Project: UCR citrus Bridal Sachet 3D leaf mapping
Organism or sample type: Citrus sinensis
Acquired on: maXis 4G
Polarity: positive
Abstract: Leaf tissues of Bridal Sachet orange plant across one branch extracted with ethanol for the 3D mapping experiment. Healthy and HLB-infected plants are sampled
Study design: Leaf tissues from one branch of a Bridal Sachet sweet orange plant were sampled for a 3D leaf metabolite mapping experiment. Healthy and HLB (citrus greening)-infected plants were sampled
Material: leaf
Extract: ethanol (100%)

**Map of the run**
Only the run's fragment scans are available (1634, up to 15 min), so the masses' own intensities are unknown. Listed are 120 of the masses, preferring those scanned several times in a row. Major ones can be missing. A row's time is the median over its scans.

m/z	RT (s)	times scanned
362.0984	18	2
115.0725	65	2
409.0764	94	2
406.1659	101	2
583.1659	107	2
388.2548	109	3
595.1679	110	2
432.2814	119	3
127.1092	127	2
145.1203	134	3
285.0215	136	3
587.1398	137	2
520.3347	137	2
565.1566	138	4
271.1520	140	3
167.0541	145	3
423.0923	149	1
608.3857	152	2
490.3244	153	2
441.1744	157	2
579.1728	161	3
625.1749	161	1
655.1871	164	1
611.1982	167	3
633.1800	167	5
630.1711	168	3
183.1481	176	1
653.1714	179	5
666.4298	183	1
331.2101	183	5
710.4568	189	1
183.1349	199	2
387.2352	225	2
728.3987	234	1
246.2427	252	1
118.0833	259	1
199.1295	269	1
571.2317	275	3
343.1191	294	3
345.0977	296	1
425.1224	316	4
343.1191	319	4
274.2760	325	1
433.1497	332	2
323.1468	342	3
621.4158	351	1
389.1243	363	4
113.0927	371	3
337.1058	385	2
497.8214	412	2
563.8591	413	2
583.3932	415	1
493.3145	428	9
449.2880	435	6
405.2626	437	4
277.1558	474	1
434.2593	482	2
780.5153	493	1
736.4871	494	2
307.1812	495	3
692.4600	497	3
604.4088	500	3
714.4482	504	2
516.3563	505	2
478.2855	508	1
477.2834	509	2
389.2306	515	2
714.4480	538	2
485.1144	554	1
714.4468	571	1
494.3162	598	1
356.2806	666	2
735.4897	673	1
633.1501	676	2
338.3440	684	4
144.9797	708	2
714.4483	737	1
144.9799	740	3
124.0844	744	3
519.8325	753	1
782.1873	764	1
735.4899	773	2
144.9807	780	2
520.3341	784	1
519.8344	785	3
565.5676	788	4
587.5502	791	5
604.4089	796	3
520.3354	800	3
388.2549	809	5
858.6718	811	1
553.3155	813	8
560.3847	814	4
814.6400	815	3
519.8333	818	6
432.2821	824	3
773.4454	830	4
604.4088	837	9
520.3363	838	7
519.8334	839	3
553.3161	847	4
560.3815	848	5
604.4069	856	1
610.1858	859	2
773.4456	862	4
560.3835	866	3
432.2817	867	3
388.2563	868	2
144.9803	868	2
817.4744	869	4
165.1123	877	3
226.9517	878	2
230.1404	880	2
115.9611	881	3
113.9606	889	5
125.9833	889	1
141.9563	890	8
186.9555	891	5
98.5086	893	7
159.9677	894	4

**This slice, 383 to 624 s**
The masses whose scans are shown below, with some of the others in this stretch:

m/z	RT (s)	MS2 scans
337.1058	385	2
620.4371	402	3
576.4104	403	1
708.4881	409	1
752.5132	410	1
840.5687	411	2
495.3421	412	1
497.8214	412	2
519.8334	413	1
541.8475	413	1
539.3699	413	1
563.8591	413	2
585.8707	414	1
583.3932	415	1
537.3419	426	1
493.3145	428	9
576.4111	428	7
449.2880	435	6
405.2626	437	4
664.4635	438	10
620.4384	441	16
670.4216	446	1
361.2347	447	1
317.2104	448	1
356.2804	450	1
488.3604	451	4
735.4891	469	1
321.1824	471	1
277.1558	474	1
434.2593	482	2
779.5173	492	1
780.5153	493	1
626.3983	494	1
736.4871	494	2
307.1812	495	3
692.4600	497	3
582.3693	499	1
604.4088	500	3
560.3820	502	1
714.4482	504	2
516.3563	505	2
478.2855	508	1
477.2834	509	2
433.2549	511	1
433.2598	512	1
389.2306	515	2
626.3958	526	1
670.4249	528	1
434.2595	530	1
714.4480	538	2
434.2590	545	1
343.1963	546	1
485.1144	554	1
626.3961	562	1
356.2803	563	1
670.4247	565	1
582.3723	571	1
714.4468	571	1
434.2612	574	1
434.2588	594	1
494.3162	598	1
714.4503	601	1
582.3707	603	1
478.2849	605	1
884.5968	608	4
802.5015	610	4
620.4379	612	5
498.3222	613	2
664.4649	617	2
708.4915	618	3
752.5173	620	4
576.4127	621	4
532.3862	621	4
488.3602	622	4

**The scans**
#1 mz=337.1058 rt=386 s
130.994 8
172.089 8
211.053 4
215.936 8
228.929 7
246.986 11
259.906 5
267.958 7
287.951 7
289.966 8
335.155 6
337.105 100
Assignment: Best ion formula, uncertain: C18H18NaO5+. Another ion of the same compound would help confirm this.

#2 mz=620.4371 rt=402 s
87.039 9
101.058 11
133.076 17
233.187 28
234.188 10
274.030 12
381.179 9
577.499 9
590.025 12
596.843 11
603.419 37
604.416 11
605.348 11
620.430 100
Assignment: Composition C32H62NO10+; not identified further. A better scan would help confirm this.

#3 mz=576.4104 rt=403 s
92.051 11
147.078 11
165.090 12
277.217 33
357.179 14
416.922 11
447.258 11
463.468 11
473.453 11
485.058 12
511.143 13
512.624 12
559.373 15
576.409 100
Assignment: Composition C30H58NO9+; not identified further. A better scan would help confirm this.

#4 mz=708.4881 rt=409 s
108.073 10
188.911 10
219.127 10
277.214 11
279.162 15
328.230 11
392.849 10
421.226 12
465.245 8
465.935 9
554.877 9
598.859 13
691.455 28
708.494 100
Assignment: Composition C36H70NO12+; not identified further. A better scan would help confirm this.

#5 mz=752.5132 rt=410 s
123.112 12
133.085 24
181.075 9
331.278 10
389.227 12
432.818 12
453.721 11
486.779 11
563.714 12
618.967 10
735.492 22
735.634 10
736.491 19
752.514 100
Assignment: Candidate ion formulas, none certain: C40H76NNaO8P+, score 0.08.

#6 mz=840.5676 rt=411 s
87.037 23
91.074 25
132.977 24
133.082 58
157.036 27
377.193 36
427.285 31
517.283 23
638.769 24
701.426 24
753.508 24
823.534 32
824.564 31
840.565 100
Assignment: Mass differences fit NH3 to 823.534. Low-mass fragments fit 91.074 C4H11O2+.

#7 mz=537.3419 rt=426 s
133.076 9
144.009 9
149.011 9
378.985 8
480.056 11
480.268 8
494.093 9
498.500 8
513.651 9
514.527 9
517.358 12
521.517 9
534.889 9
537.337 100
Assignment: Composition C28H50NaO8+; not identified further. Another ion of the same compound would help confirm this.

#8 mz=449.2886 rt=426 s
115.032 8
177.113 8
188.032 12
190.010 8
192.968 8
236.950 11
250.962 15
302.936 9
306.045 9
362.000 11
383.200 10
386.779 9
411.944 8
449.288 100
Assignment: Best ion formula, uncertain: C24H42NaO6+. Another ion of the same compound would help confirm this.

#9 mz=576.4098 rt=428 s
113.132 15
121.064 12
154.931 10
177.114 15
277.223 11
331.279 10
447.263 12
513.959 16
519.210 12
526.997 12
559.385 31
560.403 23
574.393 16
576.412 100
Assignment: Composition C30H58NO9+; not identified further. A better scan would help confirm this.

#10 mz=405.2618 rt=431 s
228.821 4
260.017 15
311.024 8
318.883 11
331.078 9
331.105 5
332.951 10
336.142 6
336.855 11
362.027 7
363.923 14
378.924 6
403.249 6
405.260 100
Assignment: Best ion formula, uncertain: C22H38NaO5+. Another ion of the same compound would help confirm this.

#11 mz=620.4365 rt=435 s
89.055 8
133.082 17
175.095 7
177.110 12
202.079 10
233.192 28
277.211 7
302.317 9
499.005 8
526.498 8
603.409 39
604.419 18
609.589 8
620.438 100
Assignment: Best ion formula, uncertain: C32H62NO10+.

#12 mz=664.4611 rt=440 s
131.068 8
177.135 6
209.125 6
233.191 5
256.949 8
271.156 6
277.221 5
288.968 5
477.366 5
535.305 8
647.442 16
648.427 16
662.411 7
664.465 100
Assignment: Composition C34H66NO11+; not identified further. A better scan would help confirm this.

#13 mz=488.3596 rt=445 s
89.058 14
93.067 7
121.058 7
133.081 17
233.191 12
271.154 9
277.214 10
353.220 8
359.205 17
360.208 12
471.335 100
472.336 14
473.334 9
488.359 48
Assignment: Composition C26H50NO7+; not identified further. A better scan would help confirm this.

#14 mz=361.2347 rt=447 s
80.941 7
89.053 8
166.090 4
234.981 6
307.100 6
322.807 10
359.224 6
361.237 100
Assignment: Best ion formula, uncertain: C20H34NaO4+. Another ion of the same compound would help confirm this.

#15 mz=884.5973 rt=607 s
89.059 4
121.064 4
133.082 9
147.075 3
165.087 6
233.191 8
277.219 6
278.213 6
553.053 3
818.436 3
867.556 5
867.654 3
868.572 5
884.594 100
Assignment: Low-mass fragments fit 147.075 C5H11N2O3+, 89.059 C4H9O2+. Often a marker: 89.059 (polyethylene glycol unit); isomers are possible.

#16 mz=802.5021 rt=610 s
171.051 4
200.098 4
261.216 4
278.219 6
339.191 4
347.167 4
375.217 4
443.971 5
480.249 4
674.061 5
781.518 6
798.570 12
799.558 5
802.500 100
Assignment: Unassigned.

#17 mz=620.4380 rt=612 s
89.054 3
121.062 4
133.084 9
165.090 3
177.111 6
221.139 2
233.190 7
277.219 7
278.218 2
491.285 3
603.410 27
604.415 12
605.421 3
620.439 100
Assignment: [M+NH4]+ of C32H58O10; best candidate, uncertain: Igepal CA, CC(C)(C)CC(C)(C)c1ccc(OCCOCCOCCOCCOCCOCCOCCOCCOCCO)cc1. (p = 0.59). Likely class: Benzene and substituted derivatives.
Annotated peaks:
- 165.090 C10H13O2+
- 221.139 C10H21O5+
- 491.285 C24H43O10+
- 603.410 C32H59O10+
- 620.439 C32H62NO10+ (precursor)
Structure candidates for C32H58O10 [M+NH4]+, most likely first:
- Igepal CA, CC(C)(C)CC(C)(C)c1ccc(OCCOCCOCCOCCOCCOCCOCCOCCOCCO)cc1 (0.59)
- CCCCCCCCc1ccc(OCCOCCOCCOCCOCCOCCOCCOCCOCCO)cc1 (0.13)
- other (0.28)

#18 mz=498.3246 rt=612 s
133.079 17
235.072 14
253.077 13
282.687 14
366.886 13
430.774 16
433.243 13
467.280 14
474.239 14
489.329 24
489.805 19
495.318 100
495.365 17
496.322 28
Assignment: Mass differences fit CH5N to 467.280.

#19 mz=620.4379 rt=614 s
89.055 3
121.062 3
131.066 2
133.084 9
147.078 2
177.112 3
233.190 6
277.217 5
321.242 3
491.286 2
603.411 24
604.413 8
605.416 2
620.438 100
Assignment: [M+NH4]+ of C32H58O10; best candidate, uncertain: Igepal CA, CC(C)(C)CC(C)(C)c1ccc(OCCOCCOCCOCCOCCOCCOCCOCCOCCO)cc1. (p = 0.58). Likely class: Benzene and substituted derivatives.
Annotated peaks:
- 147.078 C10H11O+
- 277.217 C18H29O2+
- 321.242 C20H33O3+
- 491.286 C24H43O10+
- 603.411 C32H59O10+
- 620.438 C32H62NO10+ (precursor)
Structure candidates for C32H58O10 [M+NH4]+, most likely first:
- Igepal CA, CC(C)(C)CC(C)(C)c1ccc(OCCOCCOCCOCCOCCOCCOCCOCCOCCO)cc1 (0.58)
- CCCCCCCCc1ccc(OCCOCCOCCOCCOCCOCCOCCOCCOCCO)cc1 (0.13)
- other (0.29)

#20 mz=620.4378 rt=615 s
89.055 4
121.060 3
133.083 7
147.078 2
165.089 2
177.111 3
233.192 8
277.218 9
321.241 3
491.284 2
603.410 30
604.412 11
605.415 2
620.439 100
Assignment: [M+NH4]+ of C32H58O10; best candidate, uncertain: Igepal CA, CC(C)(C)CC(C)(C)c1ccc(OCCOCCOCCOCCOCCOCCOCCOCCOCCO)cc1. (p = 0.58). Likely class: Benzene and substituted derivatives.
Annotated peaks:
- 165.089 C10H13O2+
- 277.218 C18H29O2+
- 321.241 C20H33O3+
- 491.284 C24H43O10+
- 603.410 C32H59O10+
- 620.439 C32H62NO10+ (precursor)
Structure candidates for C32H58O10 [M+NH4]+, most likely first:
- Igepal CA, CC(C)(C)CC(C)(C)c1ccc(OCCOCCOCCOCCOCCOCCOCCOCCOCCO)cc1 (0.58)
- CCCCCCCCc1ccc(OCCOCCOCCOCCOCCOCCOCCOCCOCCO)cc1 (0.13)
- other (0.29)

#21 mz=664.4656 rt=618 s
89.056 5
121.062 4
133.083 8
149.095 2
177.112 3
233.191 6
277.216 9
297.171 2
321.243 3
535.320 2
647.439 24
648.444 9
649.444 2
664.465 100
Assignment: [M+NH4]+ of C34H62O11; best candidate, uncertain: Oxtoxynol-10, CC(C)(C)CC(C)(C)c1ccc(OCCOCCOCCOCCOCCOCCOCCOCCOCCOCCO)cc1. (p = 0.58). Likely class: Benzene and substituted derivatives.
Annotated peaks:
- 149.095 C10H13O+
- 277.216 C18H29O2+
- 321.243 C20H33O3+
- 647.439 C34H63O11+
- 664.465 C34H66NO11+ (precursor)
Structure candidates for C34H62O11 [M+NH4]+, most likely first:
- Oxtoxynol-10, CC(C)(C)CC(C)(C)c1ccc(OCCOCCOCCOCCOCCOCCOCCOCCOCCOCCO)cc1 (0.58)
- CCCCCCCCc1ccc(OCCOCCOCCOCCOCCOCCOCCOCCOCCOCCO)cc1 (0.10)
- CCCCCC(C)(C)c1ccc(OCCOCCOCCOCCOCCOCCOCCOCCOCCOCCO)cc1 (0.04)
- other (0.28)

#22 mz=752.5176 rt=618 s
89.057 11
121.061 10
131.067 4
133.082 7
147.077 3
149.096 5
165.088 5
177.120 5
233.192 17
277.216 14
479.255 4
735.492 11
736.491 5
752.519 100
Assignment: Composition C38H74NO13+; not identified further. A better scan would help confirm this.

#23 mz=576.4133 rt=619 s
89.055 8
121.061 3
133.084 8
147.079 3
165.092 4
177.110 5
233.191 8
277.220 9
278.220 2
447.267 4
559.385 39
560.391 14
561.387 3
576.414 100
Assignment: [M+NH4]+ of C30H54O9, probably Anapoe-X-114, CC(C)(C)CC(C)(C)c1ccc(OCCOCCOCCOCCOCCOCCOCCOCCO)cc1. (p = 0.74). Likely class: Benzene and substituted derivatives.
Annotated peaks:
- 147.079 C10H11O+
- 165.092 C10H13O2+
- 559.385 C30H55O9+
- 576.414 C30H58NO9+ (precursor)
Structure candidates for C30H54O9 [M+NH4]+, most likely first:
- Anapoe-X-114, CC(C)(C)CC(C)(C)c1ccc(OCCOCCOCCOCCOCCOCCOCCOCCO)cc1 (0.74)
- CCCCCCCCc1ccc(OCCOCCOCCOCCOCCOCCOCCOCCO)cc1 (0.04)
- other (0.22)

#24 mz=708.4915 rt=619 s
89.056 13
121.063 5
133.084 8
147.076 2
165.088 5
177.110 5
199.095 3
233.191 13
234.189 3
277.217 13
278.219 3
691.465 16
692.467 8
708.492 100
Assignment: [M+NH4]+ of C36H66O12; best candidate, uncertain: Octoxynol-11, CC(C)(C)CC(C)(C)c1ccc(OCCOCCOCCOCCOCCOCCOCCOCCOCCOCCOCCO)cc1. (p = 0.51).
Annotated peaks:
- 199.095 C10H15O4+
- 277.217 C18H29O2+
- 691.465 C36H67O12+
- 708.492 C36H70NO12+ (precursor)
Structure candidates for C36H66O12 [M+NH4]+, most likely first:
- Octoxynol-11, CC(C)(C)CC(C)(C)c1ccc(OCCOCCOCCOCCOCCOCCOCCOCCOCCOCCOCCO)cc1 (0.51)
- CCCCCCCCc1ccc(OCCOCCOCCOCCOCCOCCOCCOCCOCCOCCOCCO)cc1 (0.11)
- other (0.38)

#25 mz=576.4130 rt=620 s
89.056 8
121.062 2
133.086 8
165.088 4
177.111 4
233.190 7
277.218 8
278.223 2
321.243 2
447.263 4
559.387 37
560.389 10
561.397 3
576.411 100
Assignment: [M+NH4]+ of C30H54O9, probably Anapoe-X-114, CC(C)(C)CC(C)(C)c1ccc(OCCOCCOCCOCCOCCOCCOCCOCCO)cc1. (p = 0.74). Likely class: Benzene and substituted derivatives.
Annotated peaks:
- 277.218 C18H29O2+
- 559.387 C30H55O9+
- 576.411 C30H58NO9+ (precursor)
Structure candidates for C30H54O9 [M+NH4]+, most likely first:
- Anapoe-X-114, CC(C)(C)CC(C)(C)c1ccc(OCCOCCOCCOCCOCCOCCOCCOCCO)cc1 (0.74)
- CCCCCCCCc1ccc(OCCOCCOCCOCCOCCOCCOCCOCCO)cc1 (0.04)
- other (0.22)

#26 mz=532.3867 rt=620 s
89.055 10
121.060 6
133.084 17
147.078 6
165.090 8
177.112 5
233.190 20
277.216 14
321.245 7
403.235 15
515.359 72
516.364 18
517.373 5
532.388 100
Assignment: [M+NH4]+ of C28H50O8, probably CC(C)(C)CC(C)(C)c1ccc(OCCOCCOCCOCCOCCOCCOCCO)cc1. (p = 0.75). Likely class: Benzene and substituted derivatives.
Annotated peaks:
- 165.090 C10H13O2+
- 277.216 C18H29O2+
- 403.235 C20H35O8+
- 515.359 C28H51O8+
- 532.388 C28H54NO8+ (precursor)
Structure candidates for C28H50O8 [M+NH4]+, most likely first:
- CC(C)(C)CC(C)(C)c1ccc(OCCOCCOCCOCCOCCOCCOCCO)cc1 (0.75)
- CCCCCC(C)(C)c1ccc(OCCOCCOCCOCCOCCOCCOCCO)cc1 (0.04)
- other (0.21)

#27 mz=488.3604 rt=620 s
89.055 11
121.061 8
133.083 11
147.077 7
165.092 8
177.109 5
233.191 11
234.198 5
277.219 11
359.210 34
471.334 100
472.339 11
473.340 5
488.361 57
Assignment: [M+NH4]+ of C26H46O7, probably CC(C)(C)CC(C)(C)c1ccc(OCCOCCOCCOCCOCCOCCO)cc1. (p = 0.73). Likely class: Benzene and substituted derivatives. A better scan would help confirm this.
Annotated peaks:
- 165.092 C10H13O2+
- 471.334 C26H47O7+
- 488.361 C26H50NO7+ (precursor)
Structure candidates for C26H46O7 [M+NH4]+, most likely first:
- CC(C)(C)CC(C)(C)c1ccc(OCCOCCOCCOCCOCCOCCO)cc1 (0.73)
- other (0.27)

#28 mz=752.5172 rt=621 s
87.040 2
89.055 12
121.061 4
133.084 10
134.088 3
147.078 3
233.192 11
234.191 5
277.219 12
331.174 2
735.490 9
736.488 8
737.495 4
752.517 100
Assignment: Composition C38H74NO13+; not identified further. A better scan would help confirm this.

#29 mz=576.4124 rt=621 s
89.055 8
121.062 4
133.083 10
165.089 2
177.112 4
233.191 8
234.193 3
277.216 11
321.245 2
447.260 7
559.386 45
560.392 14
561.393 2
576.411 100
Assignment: [M+NH4]+ of C30H54O9, probably Anapoe-X-114, CC(C)(C)CC(C)(C)c1ccc(OCCOCCOCCOCCOCCOCCOCCOCCO)cc1. (p = 0.74). Likely class: Benzene and substituted derivatives.
Annotated peaks:
- 165.089 C10H13O2+
- 277.216 C18H29O2+
- 447.260 C22H39O9+
- 559.386 C30H55O9+
- 576.411 C30H58NO9+ (precursor)
Structure candidates for C30H54O9 [M+NH4]+, most likely first:
- Anapoe-X-114, CC(C)(C)CC(C)(C)c1ccc(OCCOCCOCCOCCOCCOCCOCCOCCO)cc1 (0.74)
- CCCCCCCCc1ccc(OCCOCCOCCOCCOCCOCCOCCOCCO)cc1 (0.04)
- other (0.22)

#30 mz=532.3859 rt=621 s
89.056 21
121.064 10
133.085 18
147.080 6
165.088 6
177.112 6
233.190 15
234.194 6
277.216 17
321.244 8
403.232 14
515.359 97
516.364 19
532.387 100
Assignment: [M+NH4]+ of C28H50O8, probably CC(C)(C)CC(C)(C)c1ccc(OCCOCCOCCOCCOCCOCCOCCO)cc1. (p = 0.76). Likely class: Benzene and substituted derivatives.
Annotated peaks:
- 147.080 C10H11O+
- 277.216 C18H29O2+
- 403.232 C20H35O8+
- 515.359 C28H51O8+
- 532.387 C28H54NO8+ (precursor)
Structure candidates for C28H50O8 [M+NH4]+, most likely first:
- CC(C)(C)CC(C)(C)c1ccc(OCCOCCOCCOCCOCCOCCOCCO)cc1 (0.76)
- CCCCCC(C)(C)c1ccc(OCCOCCOCCOCCOCCOCCOCCO)cc1 (0.04)
- other (0.20)

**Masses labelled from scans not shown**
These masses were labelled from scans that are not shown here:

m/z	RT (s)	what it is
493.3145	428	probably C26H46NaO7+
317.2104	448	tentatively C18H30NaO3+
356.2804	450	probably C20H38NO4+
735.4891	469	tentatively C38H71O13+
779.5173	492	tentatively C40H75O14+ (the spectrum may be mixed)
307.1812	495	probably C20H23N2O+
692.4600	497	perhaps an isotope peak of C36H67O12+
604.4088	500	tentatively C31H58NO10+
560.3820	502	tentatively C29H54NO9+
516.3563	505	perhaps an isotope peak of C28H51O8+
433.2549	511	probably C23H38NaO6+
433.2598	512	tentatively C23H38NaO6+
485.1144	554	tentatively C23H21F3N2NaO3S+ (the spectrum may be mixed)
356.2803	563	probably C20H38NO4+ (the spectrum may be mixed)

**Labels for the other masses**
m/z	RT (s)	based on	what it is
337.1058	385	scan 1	tentatively C18H18NaO5+
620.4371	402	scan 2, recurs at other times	probably C32H62NO10+ (perhaps background, or a peak's tail)
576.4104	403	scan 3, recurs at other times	probably C30H58NO9+ (perhaps background, or a peak's tail)
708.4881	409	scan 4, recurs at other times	probably C36H70NO12+ (perhaps background, or a peak's tail)
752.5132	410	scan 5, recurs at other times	not assigned (perhaps background, or a peak's tail)
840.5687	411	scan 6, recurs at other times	not assigned (perhaps background, or a peak's tail)
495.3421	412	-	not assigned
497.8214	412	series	probably an ethoxylated polymer, one of a series 44.026 Da apart in neutral mass
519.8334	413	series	probably an ethoxylated polymer, one of a series 44.026 Da apart in neutral mass
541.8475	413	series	probably an ethoxylated polymer, one of a series 44.026 Da apart in neutral mass
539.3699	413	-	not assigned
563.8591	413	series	probably an ethoxylated polymer, one of a series 44.026 Da apart in neutral mass
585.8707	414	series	probably an ethoxylated polymer, one of a series 44.026 Da apart in neutral mass
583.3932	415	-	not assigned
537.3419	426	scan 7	probably C28H50NaO8+
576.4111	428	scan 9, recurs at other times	probably C30H58NO9+ (perhaps background, or a peak's tail)
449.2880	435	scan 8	tentatively C24H42NaO6+
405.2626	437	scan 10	tentatively C22H38NaO5+
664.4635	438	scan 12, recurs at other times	probably C34H66NO11+ (perhaps background, or a peak's tail)
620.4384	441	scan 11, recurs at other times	tentatively C32H62NO10+ (perhaps background, or a peak's tail)
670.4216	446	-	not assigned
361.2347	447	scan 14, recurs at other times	tentatively C20H34NaO4+ (perhaps background, or a peak's tail)
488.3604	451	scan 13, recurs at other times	probably C26H50NO7+ (perhaps background, or a peak's tail)
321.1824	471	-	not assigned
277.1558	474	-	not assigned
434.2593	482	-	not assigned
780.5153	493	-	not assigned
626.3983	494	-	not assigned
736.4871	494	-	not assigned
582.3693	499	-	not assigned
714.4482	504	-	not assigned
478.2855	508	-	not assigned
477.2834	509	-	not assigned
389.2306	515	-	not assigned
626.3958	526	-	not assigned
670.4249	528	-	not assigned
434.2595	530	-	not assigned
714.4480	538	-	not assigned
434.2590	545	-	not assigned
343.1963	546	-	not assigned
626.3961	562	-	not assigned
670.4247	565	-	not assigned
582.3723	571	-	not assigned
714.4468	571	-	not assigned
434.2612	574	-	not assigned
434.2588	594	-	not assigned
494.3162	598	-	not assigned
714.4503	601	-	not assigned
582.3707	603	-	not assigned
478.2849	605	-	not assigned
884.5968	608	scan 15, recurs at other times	not assigned (perhaps background, or a peak's tail)
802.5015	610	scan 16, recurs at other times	not assigned (perhaps background, or a peak's tail)
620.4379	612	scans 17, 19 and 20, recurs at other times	tentatively Igepal CA, C32H58O10 [M+NH4]+, usually a lab contaminant (perhaps background, or a peak's tail)
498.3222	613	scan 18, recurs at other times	not assigned (perhaps background, or a peak's tail)
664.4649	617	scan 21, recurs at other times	tentatively Oxtoxynol-10, C34H62O11 [M+NH4]+, usually a lab contaminant (perhaps background, or a peak's tail)
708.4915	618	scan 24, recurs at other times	tentatively Octoxynol-11, C36H66O12 [M+NH4]+, usually a lab contaminant (perhaps background, or a peak's tail)
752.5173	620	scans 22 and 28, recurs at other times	probably C38H74NO13+ (perhaps background, or a peak's tail)
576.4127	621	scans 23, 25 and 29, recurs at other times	likely Anapoe-X-114, C30H54O9 [M+NH4]+, usually a lab contaminant (perhaps background, or a peak's tail)
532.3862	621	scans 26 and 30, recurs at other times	likely CC(C)(C)CC(C)(C)c1ccc(OCCOCCOCCOCCOCCOCCOCCO)cc1, C28H50O8 [M+NH4]+, usually a lab contaminant (perhaps background, or a peak's tail)
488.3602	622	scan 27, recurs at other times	likely CC(C)(C)CC(C)(C)c1ccc(OCCOCCOCCOCCOCCOCCO)cc1, C26H46O7 [M+NH4]+, usually a lab contaminant (perhaps background, or a peak's tail)